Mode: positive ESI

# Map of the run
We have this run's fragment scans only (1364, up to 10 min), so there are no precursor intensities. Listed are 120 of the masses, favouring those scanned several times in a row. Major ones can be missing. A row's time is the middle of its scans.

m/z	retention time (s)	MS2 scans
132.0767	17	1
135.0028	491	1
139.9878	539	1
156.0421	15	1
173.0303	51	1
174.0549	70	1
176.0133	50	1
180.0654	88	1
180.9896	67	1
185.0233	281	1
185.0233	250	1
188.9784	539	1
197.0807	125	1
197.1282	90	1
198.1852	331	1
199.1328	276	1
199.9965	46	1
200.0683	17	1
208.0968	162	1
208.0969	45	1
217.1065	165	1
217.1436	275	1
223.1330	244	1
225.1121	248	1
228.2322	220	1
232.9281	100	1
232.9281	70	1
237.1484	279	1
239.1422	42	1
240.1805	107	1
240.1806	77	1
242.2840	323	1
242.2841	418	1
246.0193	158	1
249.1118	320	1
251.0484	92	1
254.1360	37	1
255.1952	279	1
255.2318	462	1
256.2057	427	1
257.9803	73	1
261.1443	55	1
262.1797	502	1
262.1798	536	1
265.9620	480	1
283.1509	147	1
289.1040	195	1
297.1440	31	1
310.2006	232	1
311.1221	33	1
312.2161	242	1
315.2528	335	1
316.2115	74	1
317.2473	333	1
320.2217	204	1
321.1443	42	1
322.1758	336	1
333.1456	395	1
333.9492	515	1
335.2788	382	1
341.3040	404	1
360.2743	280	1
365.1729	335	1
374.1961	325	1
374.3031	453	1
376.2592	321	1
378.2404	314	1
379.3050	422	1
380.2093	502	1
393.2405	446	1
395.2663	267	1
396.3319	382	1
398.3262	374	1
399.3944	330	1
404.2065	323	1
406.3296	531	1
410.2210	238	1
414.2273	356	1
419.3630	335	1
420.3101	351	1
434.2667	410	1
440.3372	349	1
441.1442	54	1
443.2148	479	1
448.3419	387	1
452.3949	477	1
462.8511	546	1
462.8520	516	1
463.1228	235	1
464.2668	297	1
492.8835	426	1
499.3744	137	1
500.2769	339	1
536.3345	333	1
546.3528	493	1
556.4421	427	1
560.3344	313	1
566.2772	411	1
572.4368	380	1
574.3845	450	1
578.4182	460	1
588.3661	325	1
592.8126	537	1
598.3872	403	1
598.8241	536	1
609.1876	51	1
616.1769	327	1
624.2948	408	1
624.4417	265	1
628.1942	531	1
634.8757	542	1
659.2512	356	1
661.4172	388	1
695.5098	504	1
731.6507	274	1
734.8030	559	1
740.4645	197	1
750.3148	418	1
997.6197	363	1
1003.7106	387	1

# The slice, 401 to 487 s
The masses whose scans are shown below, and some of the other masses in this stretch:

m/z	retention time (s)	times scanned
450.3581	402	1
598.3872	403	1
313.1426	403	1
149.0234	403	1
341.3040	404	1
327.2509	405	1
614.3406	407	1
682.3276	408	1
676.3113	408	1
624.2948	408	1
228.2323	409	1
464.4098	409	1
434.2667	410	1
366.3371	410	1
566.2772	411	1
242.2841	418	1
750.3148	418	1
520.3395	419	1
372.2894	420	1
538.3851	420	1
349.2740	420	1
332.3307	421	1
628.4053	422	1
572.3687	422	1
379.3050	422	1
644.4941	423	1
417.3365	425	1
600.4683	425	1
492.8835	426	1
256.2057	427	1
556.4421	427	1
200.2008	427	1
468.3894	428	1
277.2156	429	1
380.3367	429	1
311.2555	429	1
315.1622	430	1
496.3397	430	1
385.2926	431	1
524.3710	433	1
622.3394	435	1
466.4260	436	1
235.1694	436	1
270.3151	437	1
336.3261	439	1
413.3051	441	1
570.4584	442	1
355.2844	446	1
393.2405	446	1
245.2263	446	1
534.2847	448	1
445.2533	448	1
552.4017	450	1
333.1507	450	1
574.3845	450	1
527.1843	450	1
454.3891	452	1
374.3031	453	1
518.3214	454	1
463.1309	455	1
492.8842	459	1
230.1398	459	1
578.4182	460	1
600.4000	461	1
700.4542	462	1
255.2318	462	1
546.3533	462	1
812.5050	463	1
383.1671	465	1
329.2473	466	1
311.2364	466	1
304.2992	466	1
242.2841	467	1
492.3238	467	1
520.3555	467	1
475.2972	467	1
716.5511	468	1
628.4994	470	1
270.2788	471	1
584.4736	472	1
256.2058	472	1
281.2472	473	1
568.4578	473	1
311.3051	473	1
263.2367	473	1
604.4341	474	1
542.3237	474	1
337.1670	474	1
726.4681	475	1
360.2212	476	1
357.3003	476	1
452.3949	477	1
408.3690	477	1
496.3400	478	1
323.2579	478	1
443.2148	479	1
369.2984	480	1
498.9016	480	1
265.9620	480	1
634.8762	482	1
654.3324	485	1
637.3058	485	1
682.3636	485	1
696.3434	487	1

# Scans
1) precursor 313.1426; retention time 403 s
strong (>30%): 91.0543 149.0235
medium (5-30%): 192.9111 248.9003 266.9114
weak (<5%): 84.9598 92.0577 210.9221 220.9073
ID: [M+H]+ of C19H20O4: Benzyl butyl phthalate, CCCCOC(=O)c1ccccc1C(=O)OCc1ccccc1, or an isomer much like it.
Peak assignments:
- 91.0543 C7H7+
- 149.0235 C8H5O3+

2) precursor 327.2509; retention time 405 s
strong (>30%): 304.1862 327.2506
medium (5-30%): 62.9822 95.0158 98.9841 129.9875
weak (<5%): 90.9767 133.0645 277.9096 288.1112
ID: The ion is C17H36NaO4+. This ion alone may not settle the call.

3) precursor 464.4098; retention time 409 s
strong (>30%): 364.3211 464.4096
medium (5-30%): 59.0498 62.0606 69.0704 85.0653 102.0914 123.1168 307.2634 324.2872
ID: Ion C29H54NO3+, likely [M+H]+ of C29H53NO3; structure open. Class: Fatty Acyls.
Peak assignments:
- 59.0498 C3H7O+
- 62.0606 C2H8NO+
- 69.0704 C5H9+
- 85.0653 C5H9O+
- 102.0914 C5H12NO+
- 123.1168 C9H15+
- 307.2634 C20H35O2+
- 364.3211 C23H42NO2+
- 464.4096 precursor
Chance of each structure for C29H53NO3 [M+H]+:
- 0.20 CCCCCC=CCC=CCCCCCCCC(=O)OCCN1C(C)(C)CC(O)CC1(C)C (in silico)
- 0.80 other

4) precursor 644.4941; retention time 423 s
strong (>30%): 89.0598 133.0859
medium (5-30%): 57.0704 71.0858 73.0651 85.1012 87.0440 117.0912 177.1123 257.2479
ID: Ion C32H70NO11+, likely [M+NH4]+ of C32H66O11; structure open.
Peak assignments:
- 57.0704 C4H9+
- 71.0858 C5H11+
- 73.0651 C4H9O+
- 85.1012 C6H13+
- 87.0440 C4H7O2+
- 89.0598 C4H9O2+
- 117.0912 C6H13O2+
- 133.0859 C6H13O3+
- 177.1123 C8H17O4+
- 257.2479 C16H33O2+
Chance of each structure for C32H66O11 [M+NH4]+:
- 0.53 CCCCCCCCCCCCOCCOCCOCCOCCOCCOCCOCCOCCOCCOCCO
- 0.47 other

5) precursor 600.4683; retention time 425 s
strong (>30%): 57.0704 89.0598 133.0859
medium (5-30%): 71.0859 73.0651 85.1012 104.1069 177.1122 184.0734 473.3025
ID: The ion is C30H66NO10+.
Peak assignments:
- 57.0704 C4H9+
- 71.0859 C5H11+
- 73.0651 C4H9O+
- 85.1012 C6H13+
- 89.0598 C4H9O2+
- 133.0859 C6H13O3+
- 177.1122 C8H17O4+

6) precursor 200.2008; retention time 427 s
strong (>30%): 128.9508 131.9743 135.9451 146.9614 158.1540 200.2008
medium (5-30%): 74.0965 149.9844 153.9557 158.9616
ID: Tentative composition C12H26NO+. This scan alone may not settle the call. Much of the strong signal is not assigned to this ion.

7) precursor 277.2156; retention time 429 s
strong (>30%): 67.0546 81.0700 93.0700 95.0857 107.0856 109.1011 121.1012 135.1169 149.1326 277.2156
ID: FA 18:3;O, C18H30O3, [M+H-H2O]+ (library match).
Peak assignments:
- 67.0546 C5H7+
- 81.0700 C6H9+
- 93.0700 C7H9+
- 95.0857 C7H11+
- 107.0856 C8H11+
- 109.1011 C8H13+
- 121.1012 C9H13+
- 135.1169 C10H15+
- 149.1326 C11H17+
- 277.2156 precursor

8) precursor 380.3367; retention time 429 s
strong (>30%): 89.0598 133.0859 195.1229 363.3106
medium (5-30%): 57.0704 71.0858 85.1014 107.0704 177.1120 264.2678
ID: The ion is C20H46NO5+.
Peak assignments:
- 57.0704 C4H9+
- 71.0858 C5H11+
- 85.1014 C6H13+
- 107.0704 C4H11O3+
- 195.1229 C8H19O5+
- 264.2678 C18H34N+
- 363.3106 C20H43O5+ (NH3 lost)

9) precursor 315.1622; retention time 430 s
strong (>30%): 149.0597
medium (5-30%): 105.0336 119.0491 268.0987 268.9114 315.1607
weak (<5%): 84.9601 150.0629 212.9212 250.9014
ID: Candidate ion formulas, none certain: C16H27O4S+ 0.17. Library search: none.

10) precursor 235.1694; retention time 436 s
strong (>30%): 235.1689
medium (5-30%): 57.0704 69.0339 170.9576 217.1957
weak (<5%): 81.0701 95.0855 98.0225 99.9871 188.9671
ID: The ion is C15H23O2+.
Peak assignments:
- 57.0704 C4H9+
- 69.0339 C4H5O+
- 81.0701 C6H9+
- 95.0855 C7H11+
- 235.1689 precursor

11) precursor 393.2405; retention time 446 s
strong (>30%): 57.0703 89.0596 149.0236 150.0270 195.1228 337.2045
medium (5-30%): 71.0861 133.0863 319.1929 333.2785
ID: The ion is C21H38KO4+. This ion alone may not settle the call.

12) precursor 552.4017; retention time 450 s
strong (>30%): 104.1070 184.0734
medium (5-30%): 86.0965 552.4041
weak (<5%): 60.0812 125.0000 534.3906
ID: Level 3: LPC 20:0 | C28H58NO7P | [M+H]+.
Peak assignments:
- 86.0965 C5H12N+
- 104.1070 C5H14NO+
- 125.0000 C2H6O4P+
- 184.0734 C5H15NO4P+
- 552.4041 precursor

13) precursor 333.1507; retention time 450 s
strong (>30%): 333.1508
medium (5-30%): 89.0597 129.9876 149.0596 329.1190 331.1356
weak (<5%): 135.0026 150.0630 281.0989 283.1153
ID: By mass alone: 89.0597 C4H9O2+. Often a marker: 89.0597 (polyethylene glycol unit); isomers are possible. Candidate ion formulas, none certain: C19H25O3S+ 0.09. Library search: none.

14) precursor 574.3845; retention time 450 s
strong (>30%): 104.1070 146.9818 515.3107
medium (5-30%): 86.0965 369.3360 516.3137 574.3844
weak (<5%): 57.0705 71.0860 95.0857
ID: Comes out with scan 12, and together they fit one molecule, C28H58NO7P, as [M+H]+ there and [M+Na]+ here. The ion is then C28H58NNaO7P+.
Peak assignments:
- 86.0965 C5H12N+
- 104.1070 C5H14NO+
- 146.9818 C2H5NaO4P+
- 369.3360 C23H45O3+
- 515.3107 C25H49NaO7P+ (C3H9N lost)
- 574.3844 precursor

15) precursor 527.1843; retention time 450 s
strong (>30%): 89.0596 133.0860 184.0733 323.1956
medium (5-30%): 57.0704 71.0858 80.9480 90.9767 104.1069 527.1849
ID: By mass alone: 133.0860 C6H13O3+, 104.1069 C5H14NO+, 89.0596 C4H9O2+, 71.0858 C5H11+, 57.0704 C4H9+. Often a marker: 133.0860 (polyethylene glycol unit), 104.1069 (choline), 89.0596 (polyethylene glycol unit); isomers are possible. Formula: undetermined. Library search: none.

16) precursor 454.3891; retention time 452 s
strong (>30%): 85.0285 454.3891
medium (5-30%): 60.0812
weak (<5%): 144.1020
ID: Lipid: CAR 20:1 (C27H51NO4, [M+H]+).
Peak assignments:
- 60.0812 C3H10N+
- 85.0285 C4H5O2+
- 454.3891 precursor

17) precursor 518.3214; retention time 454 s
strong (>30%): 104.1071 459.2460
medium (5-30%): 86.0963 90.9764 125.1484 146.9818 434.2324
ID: Probably LPC 16:0, C24H50NO7P, as [M+Na]+.
Peak assignments:
- 86.0963 C5H12N+
- 104.1071 C5H14NO+
- 146.9818 C2H5NaO4P+

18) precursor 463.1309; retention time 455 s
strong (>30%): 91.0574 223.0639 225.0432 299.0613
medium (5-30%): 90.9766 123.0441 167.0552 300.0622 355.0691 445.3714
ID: Reads as siloxane background ion.

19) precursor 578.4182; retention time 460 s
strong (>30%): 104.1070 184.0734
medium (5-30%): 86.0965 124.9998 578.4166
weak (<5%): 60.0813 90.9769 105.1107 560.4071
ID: Lipid: LPC 22:1 (C30H60NO7P, [M+H]+).
Peak assignments:
- 60.0813 C3H10N+
- 86.0965 C5H12N+
- 104.1070 C5H14NO+
- 124.9998 C2H6O4P+
- 184.0734 C5H15NO4P+
- 560.4071 C30H59NO6P+ (H2O lost)
- 578.4166 precursor

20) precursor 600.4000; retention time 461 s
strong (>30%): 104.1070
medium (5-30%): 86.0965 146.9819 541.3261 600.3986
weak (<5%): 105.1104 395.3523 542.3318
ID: Comes out with scan 19, and the two masses fit one molecule, C30H60NO7P, as [M+H]+ there and [M+Na]+ here. Lipid LPC 22:1 (C30H60NO7P, [M+Na]+); chains and positions are not fixed.
Peak assignments:
- 86.0965 C5H12N+
- 104.1070 C5H14NO+
- 146.9819 C2H5NaO4P+
- 541.3261 C27H51NaO7P+ (C3H9N lost)
- 600.3986 precursor

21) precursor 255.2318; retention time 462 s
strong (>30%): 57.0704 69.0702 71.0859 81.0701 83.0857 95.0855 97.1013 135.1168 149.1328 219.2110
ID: The ion is C16H31O2+.
Peak assignments:
- 57.0704 C4H9+
- 69.0702 C5H9+
- 71.0859 C5H11+
- 81.0701 C6H9+
- 83.0857 C6H11+
- 95.0855 C7H11+
- 97.1013 C7H13+
- 135.1168 C10H15+
- 219.2110 C16H27+ (2 H2O lost)

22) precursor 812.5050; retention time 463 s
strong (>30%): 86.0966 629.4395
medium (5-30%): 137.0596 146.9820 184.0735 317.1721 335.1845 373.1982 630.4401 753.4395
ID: Tentative composition C41H76NNaO11P+.
Peak assignments:
- 86.0966 C5H12N+
- 137.0596 C8H9O2+
- 146.9820 C2H5NaO4P+
- 335.1845 C19H27O5+
Chance of each structure for C41H77NO11P [M+Na]+:
- 0.44 CCCCCCCCCCCCCCCC(=O)OCC(COP(=O)(O)OCC[N+](C)(C)C)OC(=O)CCCCCCCC(C=CC=O)OC1CCCCO1
- 0.56 other

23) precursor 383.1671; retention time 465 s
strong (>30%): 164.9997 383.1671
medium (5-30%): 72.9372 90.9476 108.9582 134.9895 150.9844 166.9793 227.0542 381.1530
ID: Reads as iron adduct ion (FeC14H35N2O4S+).

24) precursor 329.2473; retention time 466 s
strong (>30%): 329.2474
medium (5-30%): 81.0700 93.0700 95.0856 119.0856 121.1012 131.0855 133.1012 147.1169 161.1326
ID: The ion is C22H33O2+.
Peak assignments:
- 81.0700 C6H9+
- 93.0700 C7H9+
- 95.0856 C7H11+
- 119.0856 C9H11+
- 121.1012 C9H13+
- 131.0855 C10H11+
- 133.1012 C10H13+
- 147.1169 C11H15+
- 161.1326 C12H17+
- 329.2474 precursor

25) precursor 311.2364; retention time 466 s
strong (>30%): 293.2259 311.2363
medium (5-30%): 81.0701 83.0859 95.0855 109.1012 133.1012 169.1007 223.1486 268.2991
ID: The ion is C22H31O+.
Peak assignments:
- 81.0701 C6H9+
- 83.0859 C6H11+
- 95.0855 C7H11+
- 109.1012 C8H13+
- 133.1012 C10H13+
- 169.1007 C13H13+
- 223.1486 C17H19+ (C5H12O lost)
- 293.2259 C22H29+ (H2O lost)
- 311.2363 precursor

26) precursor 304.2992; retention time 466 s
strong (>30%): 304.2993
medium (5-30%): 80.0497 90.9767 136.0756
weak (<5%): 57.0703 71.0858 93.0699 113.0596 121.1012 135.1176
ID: [M]+ of C21H38N: Cetylpyridinium, CCCCCCCCCCCCCCCC[n+]1ccccc1, or an isomer much like it.
Peak assignments:
- 57.0703 C4H9+
- 71.0858 C5H11+
- 80.0497 C5H6N+
- 121.1012 C9H13+
- 304.2993 precursor

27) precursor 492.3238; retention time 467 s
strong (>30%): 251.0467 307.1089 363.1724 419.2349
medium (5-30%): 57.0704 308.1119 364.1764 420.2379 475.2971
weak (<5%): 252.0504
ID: [M+NH4]+ of C28H43O4P; best candidate, uncertain: bis(2,4-ditert-butylphenyl) hydrogen phosphate, CC(C)(C)c1ccc(OP(=O)(O)Oc2ccc(C(C)(C)C)cc2C(C)(C)C)c(C(C)(C)C)c1.
Peak assignments:
- 57.0704 C4H9+
- 251.0467 C12H12O4P+
- 307.1089 C16H20O4P+
- 363.1724 C20H28O4P+
- 419.2349 C24H36O4P+ (C4H11N lost)
- 475.2971 C28H44O4P+ (NH3 lost)
Chance of each structure for C28H43O4P [M+NH4]+:
- 0.64 bis(2,4-ditert-butylphenyl) hydrogen phosphate, CC(C)(C)c1ccc(OP(=O)(O)Oc2ccc(C(C)(C)C)cc2C(C)(C)C)c(C(C)(C)C)c1
- 0.04 bis(2,6-ditert-butylphenyl) hydrogen phosphate, CC(C)(C)c1cccc(C(C)(C)C)c1OP(=O)(O)Oc1c(C(C)(C)C)cccc1C(C)(C)C
- 0.03 bis(3,5-ditert-butylphenyl) hydrogen phosphate, CC(C)(C)c1cc(OP(=O)(O)Oc2cc(C(C)(C)C)cc(C(C)(C)C)c2)cc(C(C)(C)C)c1
- 0.29 other

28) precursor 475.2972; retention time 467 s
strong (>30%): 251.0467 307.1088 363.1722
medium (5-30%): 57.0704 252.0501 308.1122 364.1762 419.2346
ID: Comes out with scan 27, and together they fit one molecule, C28H43O4P, as [M+NH4]+ there and [M+H]+ here. So this ion is probably C28H44O4P+.
Peak assignments:
- 57.0704 C4H9+
- 251.0467 C12H12O4P+
- 307.1088 C16H20O4P+
- 363.1722 C20H28O4P+
- 419.2346 C24H36O4P+ (C4H8 lost)

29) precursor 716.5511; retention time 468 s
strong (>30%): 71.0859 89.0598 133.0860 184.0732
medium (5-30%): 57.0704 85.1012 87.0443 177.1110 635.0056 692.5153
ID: By mass alone: 133.0860 C6H13O3+, 89.0598 C4H9O2+, 87.0443 C4H7O2+, 85.1012 C6H13+, 71.0859 C5H11+, 57.0704 C4H9+. Often a marker: 133.0860 (polyethylene glycol unit), 89.0598 (polyethylene glycol unit); isomers are possible. Formula: undetermined. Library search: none.

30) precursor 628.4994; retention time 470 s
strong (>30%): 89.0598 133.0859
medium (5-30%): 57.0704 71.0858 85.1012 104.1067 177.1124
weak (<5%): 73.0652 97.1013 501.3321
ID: Ion C32H70NO10+, likely [M+NH4]+ of C32H66O10; structure open.
Peak assignments:
- 57.0704 C4H9+
- 71.0858 C5H11+
- 73.0652 C4H9O+
- 85.1012 C6H13+
- 89.0598 C4H9O2+
- 97.1013 C7H13+
- 133.0859 C6H13O3+
- 177.1124 C8H17O4+
Chance of each structure for C32H66O10 [M+NH4]+:
- 0.50 CCCCCCCCCCCCCCOCCOCCOCCOCCOCCOCCOCCOCCOCCO
- 0.50 other

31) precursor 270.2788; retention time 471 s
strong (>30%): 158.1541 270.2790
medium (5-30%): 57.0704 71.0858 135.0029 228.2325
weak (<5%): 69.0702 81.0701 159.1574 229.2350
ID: The ion is C17H36NO+.
Peak assignments:
- 57.0704 C4H9+
- 69.0702 C5H9+
- 71.0858 C5H11+
- 81.0701 C6H9+
- 158.1541 C9H20NO+
- 228.2325 C14H30NO+ (C3H6 lost)
- 270.2790 precursor

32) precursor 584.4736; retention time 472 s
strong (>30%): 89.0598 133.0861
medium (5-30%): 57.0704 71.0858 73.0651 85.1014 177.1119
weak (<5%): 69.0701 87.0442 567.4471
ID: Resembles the [M+NH4]+ spectrum of Polidocanol (CCCCCCCCCCCCOCCOCCOCCOCCOCCOCCOCCOCCOCCO, m/z 600.4681); the precursor differs by -O. Ion C30H66NO9+, neutral C30H62O9. Suggests one oxygen fewer (a deoxy form). The link is tentative.
Peak assignments:
- 57.0704 C4H9+
- 69.0701 C5H9+
- 71.0858 C5H11+
- 73.0651 C4H9O+
- 85.1014 C6H13+
- 87.0442 C4H7O2+
- 89.0598 C4H9O2+
- 133.0861 C6H13O3+
- 177.1119 C8H17O4+
- 567.4471 C30H63O9+ (NH3 lost)

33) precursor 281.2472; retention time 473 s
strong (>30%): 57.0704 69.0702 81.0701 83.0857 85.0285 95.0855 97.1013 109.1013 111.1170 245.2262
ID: The ion is C18H33O2+.
Peak assignments:
- 57.0704 C4H9+
- 69.0702 C5H9+
- 81.0701 C6H9+
- 83.0857 C6H11+
- 85.0285 C4H5O2+
- 95.0855 C7H11+
- 97.1013 C7H13+
- 109.1013 C8H13+
- 111.1170 C8H15+
- 245.2262 C18H29+ (2 H2O lost)

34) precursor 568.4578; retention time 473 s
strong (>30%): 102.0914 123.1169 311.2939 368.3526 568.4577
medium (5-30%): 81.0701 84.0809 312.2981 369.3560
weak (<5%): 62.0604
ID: Ion C33H62NO6+, likely [M+H]+ of C33H61NO6; structure open.
Peak assignments:
- 62.0604 C2H8NO+
- 81.0701 C6H9+
- 84.0809 C5H10N+
- 102.0914 C5H12NO+
- 123.1169 C9H15+
- 311.2939 C20H39O2+
- 368.3526 C23H46NO2+
- 568.4577 precursor
Chance of each structure for C33H61NO6 [M+H]+:
- 0.22 CCCCCCCCCCCCCCCCCC(=O)OCCN1C(C)(C)CC(OC(=O)CCC(=O)O)CC1(C)C (in silico)
- 0.78 other

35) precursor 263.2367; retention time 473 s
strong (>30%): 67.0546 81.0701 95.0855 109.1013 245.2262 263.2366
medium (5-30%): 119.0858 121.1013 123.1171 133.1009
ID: The ion is C18H31O+.
Peak assignments:
- 67.0546 C5H7+
- 81.0701 C6H9+
- 95.0855 C7H11+
- 109.1013 C8H13+
- 119.0858 C9H11+
- 121.1013 C9H13+
- 123.1171 C9H15+
- 133.1009 C10H13+
- 245.2262 C18H29+ (H2O lost)
- 263.2366 precursor

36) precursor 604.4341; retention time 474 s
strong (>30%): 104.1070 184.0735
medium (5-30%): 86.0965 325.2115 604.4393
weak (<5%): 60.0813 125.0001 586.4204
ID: Fragments are those of a lysophosphatidylcholine. Mass fits LPC 24:2, C32H62NO7P, as [M+H]+.
Peak assignments:
- 86.0965 C5H12N+
- 104.1070 C5H14NO+
- 184.0735 C5H15NO4P+
- 604.4393 precursor

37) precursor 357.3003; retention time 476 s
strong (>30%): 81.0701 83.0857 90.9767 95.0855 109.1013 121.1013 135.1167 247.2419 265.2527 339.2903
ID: C21H40O4, seen as [M+H]+: MG 18:1.
Peak assignments:
- 81.0701 C6H9+
- 83.0857 C6H11+
- 95.0855 C7H11+
- 109.1013 C8H13+
- 121.1013 C9H13+
- 135.1167 C10H15+
- 247.2419 C18H31+
- 265.2527 C18H33O+ (C3H8O3 lost)
- 339.2903 C21H39O3+ (H2O lost)

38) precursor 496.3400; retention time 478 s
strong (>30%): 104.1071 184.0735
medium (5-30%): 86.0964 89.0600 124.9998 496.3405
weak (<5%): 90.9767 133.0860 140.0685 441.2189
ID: [M+H]+ of LPC 16:0, C24H50NO7P (rule-based lipid annotation). Branching and the place of the chain on the backbone are not determined.
Peak assignments:
- 86.0964 C5H12N+
- 104.1071 C5H14NO+
- 124.9998 C2H6O4P+
- 184.0735 C5H15NO4P+
- 496.3405 precursor

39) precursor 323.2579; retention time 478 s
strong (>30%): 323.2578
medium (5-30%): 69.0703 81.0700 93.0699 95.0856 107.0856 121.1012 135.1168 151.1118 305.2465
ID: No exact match. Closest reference: FA 18:1;O2 ([M+H-H2O]+ 297.2424), shifted by +26.0157 (+C2H2). That gives C20H35O3+. Treat the relationship as a lead only.
Peak assignments:
- 69.0703 C5H9+
- 81.0700 C6H9+
- 93.0699 C7H9+
- 95.0856 C7H11+
- 107.0856 C8H11+
- 121.1012 C9H13+
- 135.1168 C10H15+
- 151.1118 C10H15O+
- 305.2465 C20H33O2+ (H2O lost)
- 323.2578 precursor

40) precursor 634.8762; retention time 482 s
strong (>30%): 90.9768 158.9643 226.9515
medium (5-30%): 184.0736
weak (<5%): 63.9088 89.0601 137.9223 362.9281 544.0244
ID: Reads as salt cluster ion.

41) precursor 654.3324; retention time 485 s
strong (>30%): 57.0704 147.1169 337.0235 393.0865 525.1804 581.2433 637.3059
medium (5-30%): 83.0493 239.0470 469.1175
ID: [M+NH4]+ of C33H50O8P2; best candidate, uncertain: CC(C)(C)c1ccc(OP2(=O)OCC3(CO2)COP(=O)(Oc2ccc(C(C)(C)C)cc2C(C)(C)C)OC3)c(C(C)(C)C)c1.
Peak assignments:
- 57.0704 C4H9+
- 83.0493 C5H7O+
- 147.1169 C11H15+
- 239.0470 C11H12O4P+
- 337.0235 C11H15O8P2+
- 393.0865 C15H23O8P2+
- 469.1175 C21H27O8P2+
- 525.1804 C25H35O8P2+
- 581.2433 C29H43O8P2+ (C4H11N lost)
- 637.3059 C33H51O8P2+ (NH3 lost)
Chance of each structure for C33H50O8P2 [M+NH4]+:
- 0.64 CC(C)(C)c1ccc(OP2(=O)OCC3(CO2)COP(=O)(Oc2ccc(C(C)(C)C)cc2C(C)(C)C)OC3)c(C(C)(C)C)c1
- 0.36 other

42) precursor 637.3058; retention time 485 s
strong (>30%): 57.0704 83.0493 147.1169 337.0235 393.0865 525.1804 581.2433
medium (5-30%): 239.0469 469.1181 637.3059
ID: Elutes with scan 41, and together they fit one molecule, C33H50O8P2, as [M+NH4]+ there and [M+H]+ here. That would make the ion C33H51O8P2+.
Peak assignments:
- 57.0704 C4H9+
- 83.0493 C5H7O+
- 147.1169 C11H15+
- 239.0469 C11H12O4P+
- 337.0235 C11H15O8P2+
- 393.0865 C15H23O8P2+
- 469.1181 C21H27O8P2+
- 525.1804 C25H35O8P2+
- 581.2433 C29H43O8P2+ (C4H8 lost)
- 637.3059 precursor
Chance of each structure for C33H50O8P2 [M+H]+:
- 0.49 CC(C)(C)c1ccc(OP2(=O)OCC3(CO2)COP(=O)(Oc2ccc(C(C)(C)C)cc2C(C)(C)C)OC3)c(C(C)(C)C)c1
- 0.51 other

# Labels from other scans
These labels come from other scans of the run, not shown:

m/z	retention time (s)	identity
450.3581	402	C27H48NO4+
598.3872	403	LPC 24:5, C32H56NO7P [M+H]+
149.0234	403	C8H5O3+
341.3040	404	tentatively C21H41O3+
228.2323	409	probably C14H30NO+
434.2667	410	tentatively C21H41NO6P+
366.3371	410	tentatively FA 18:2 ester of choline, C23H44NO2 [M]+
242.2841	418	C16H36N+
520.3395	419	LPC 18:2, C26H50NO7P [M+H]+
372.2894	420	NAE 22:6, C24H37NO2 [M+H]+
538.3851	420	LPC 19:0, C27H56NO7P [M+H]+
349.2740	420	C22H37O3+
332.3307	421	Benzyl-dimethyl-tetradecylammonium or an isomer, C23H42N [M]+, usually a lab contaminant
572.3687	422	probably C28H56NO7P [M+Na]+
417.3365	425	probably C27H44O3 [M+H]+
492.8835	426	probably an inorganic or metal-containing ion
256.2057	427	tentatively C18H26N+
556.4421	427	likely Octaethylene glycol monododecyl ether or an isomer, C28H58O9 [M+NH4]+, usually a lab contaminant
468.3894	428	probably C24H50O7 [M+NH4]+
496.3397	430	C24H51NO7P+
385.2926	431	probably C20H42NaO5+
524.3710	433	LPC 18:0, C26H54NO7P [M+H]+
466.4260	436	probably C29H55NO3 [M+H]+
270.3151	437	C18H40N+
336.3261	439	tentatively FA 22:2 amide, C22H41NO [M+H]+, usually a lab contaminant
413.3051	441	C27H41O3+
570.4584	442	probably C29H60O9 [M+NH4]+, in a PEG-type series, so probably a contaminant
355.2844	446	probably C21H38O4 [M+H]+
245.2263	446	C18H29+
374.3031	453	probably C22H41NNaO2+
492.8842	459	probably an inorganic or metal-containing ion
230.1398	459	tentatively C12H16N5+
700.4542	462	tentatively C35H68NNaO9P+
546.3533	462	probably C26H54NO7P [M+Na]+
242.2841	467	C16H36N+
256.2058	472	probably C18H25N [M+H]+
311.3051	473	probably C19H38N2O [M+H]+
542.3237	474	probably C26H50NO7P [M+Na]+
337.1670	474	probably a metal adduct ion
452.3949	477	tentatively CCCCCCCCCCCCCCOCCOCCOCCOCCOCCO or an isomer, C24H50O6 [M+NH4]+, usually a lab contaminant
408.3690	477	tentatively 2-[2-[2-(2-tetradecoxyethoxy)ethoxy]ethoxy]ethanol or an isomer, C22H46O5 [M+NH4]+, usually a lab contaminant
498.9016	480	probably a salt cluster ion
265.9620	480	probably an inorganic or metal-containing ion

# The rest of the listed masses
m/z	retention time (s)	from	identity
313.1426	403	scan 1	Benzyl butyl phthalate or an isomer, C19H20O4 [M+H]+, usually a lab contaminant
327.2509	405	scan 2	probably C17H36NaO4+
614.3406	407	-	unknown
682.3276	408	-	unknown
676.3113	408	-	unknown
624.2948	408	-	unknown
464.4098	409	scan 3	probably C29H53NO3 [M+H]+
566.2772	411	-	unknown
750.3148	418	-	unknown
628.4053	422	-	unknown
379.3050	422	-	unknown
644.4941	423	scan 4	probably C32H66O11 [M+NH4]+
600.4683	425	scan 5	C30H66NO10+
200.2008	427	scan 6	tentatively C12H26NO+ (the spectrum may be mixed)
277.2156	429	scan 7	putatively FA 18:3;O, C18H30O3 [M+H-H2O]+
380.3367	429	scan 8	C20H46NO5+
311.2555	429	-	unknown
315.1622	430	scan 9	unknown
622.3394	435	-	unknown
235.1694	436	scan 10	C15H23O2+
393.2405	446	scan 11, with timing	probably [M+K]+ of the molecule that gives 355.2844 (C21H38O4)
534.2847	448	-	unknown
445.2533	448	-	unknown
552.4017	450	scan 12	LPC 20:0, C28H58NO7P [M+H]+
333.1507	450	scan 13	unknown
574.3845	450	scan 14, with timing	probably [M+Na]+ of the molecule that gives 552.4017 (LPC 20:0)
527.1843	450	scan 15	unknown
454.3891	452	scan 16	CAR 20:1, C27H51NO4 [M+H]+
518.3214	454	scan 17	likely LPC 16:0, C24H50NO7P [M+Na]+
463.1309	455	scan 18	probably a siloxane background ion
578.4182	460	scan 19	LPC 22:1, C30H60NO7P [M+H]+
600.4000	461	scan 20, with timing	probably [M+Na]+ of the molecule that gives 578.4182 (LPC 22:1)
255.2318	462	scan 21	C16H31O2+
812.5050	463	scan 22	tentatively C41H76NNaO11P+
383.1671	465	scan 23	probably an iron adduct ion
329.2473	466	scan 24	C22H33O2+
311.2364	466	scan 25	C22H31O+
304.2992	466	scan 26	Cetylpyridinium or an isomer, C21H38N [M]+, usually a lab contaminant
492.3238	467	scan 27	tentatively bis(2,4-ditert-butylphenyl) hydrogen phosphate, C28H43O4P [M+NH4]+, usually a lab contaminant
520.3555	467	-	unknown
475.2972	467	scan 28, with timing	probably [M+H]+ of the molecule that gives 492.3238 (C28H43O4P), usually a lab contaminant
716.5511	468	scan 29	unknown
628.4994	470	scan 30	probably C32H66O10 [M+NH4]+
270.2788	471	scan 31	C17H36NO+
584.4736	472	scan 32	probably C30H62O9 [M+NH4]+
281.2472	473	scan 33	C18H33O2+
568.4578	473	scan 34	probably C33H61NO6 [M+H]+
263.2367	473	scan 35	C18H31O+
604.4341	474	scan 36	LPC 24:2, C32H62NO7P [M+H]+
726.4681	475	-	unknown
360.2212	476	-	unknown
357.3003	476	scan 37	putatively MG 18:1, C21H40O4 [M+H]+
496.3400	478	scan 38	LPC 16:0, C24H50NO7P [M+H]+
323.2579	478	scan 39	C20H35O3+
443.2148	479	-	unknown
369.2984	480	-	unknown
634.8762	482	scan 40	probably a salt cluster ion
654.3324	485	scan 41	tentatively CC(C)(C)c1ccc(OP2(=O)OCC3(CO2)COP(=O)(Oc2ccc(C(C)(C)C)cc2C(C)(C)C)OC3)c(C(C)(C)C)c1, C33H50O8P2 [M+NH4]+, usually a lab contaminant
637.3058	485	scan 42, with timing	probably [M+H]+ of the molecule that gives 654.3324 (C33H50O8P2), usually a lab contaminant
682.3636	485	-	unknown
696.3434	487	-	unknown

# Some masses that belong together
- At 446 s, 2 masses probably come from one molecule, C21H38O4: 355.2844 [M+H]+ and 393.2405 [M+K]+.
- At 450 s, 2 masses probably come from one molecule, LPC 20:0 (C28H58NO7P): 552.4017 [M+H]+ and 574.3845 [M+Na]+.
- At 460 s, 2 masses probably come from one molecule, LPC 22:1 (C30H60NO7P): 578.4182 [M+H]+ and 600.4000 [M+Na]+.
- At 467 s, 2 masses probably come from one molecule, tentatively bis(2,4-ditert-butylphenyl) hydrogen phosphate (C28H43O4P), usually a lab contaminant: 492.3238 [M+NH4]+ and 475.2972 [M+H]+.
- At 485 s, 2 masses probably come from one molecule, tentatively CC(C)(C)c1ccc(OP2(=O)OCC3(CO2)COP(=O)(Oc2ccc(C(C)(C)C)cc2C(C)(C)C)OC3)c(C(C)(C)C)c1 (C33H50O8P2), usually a lab contaminant: 654.3324 [M+NH4]+ and 637.3058 [M+H]+.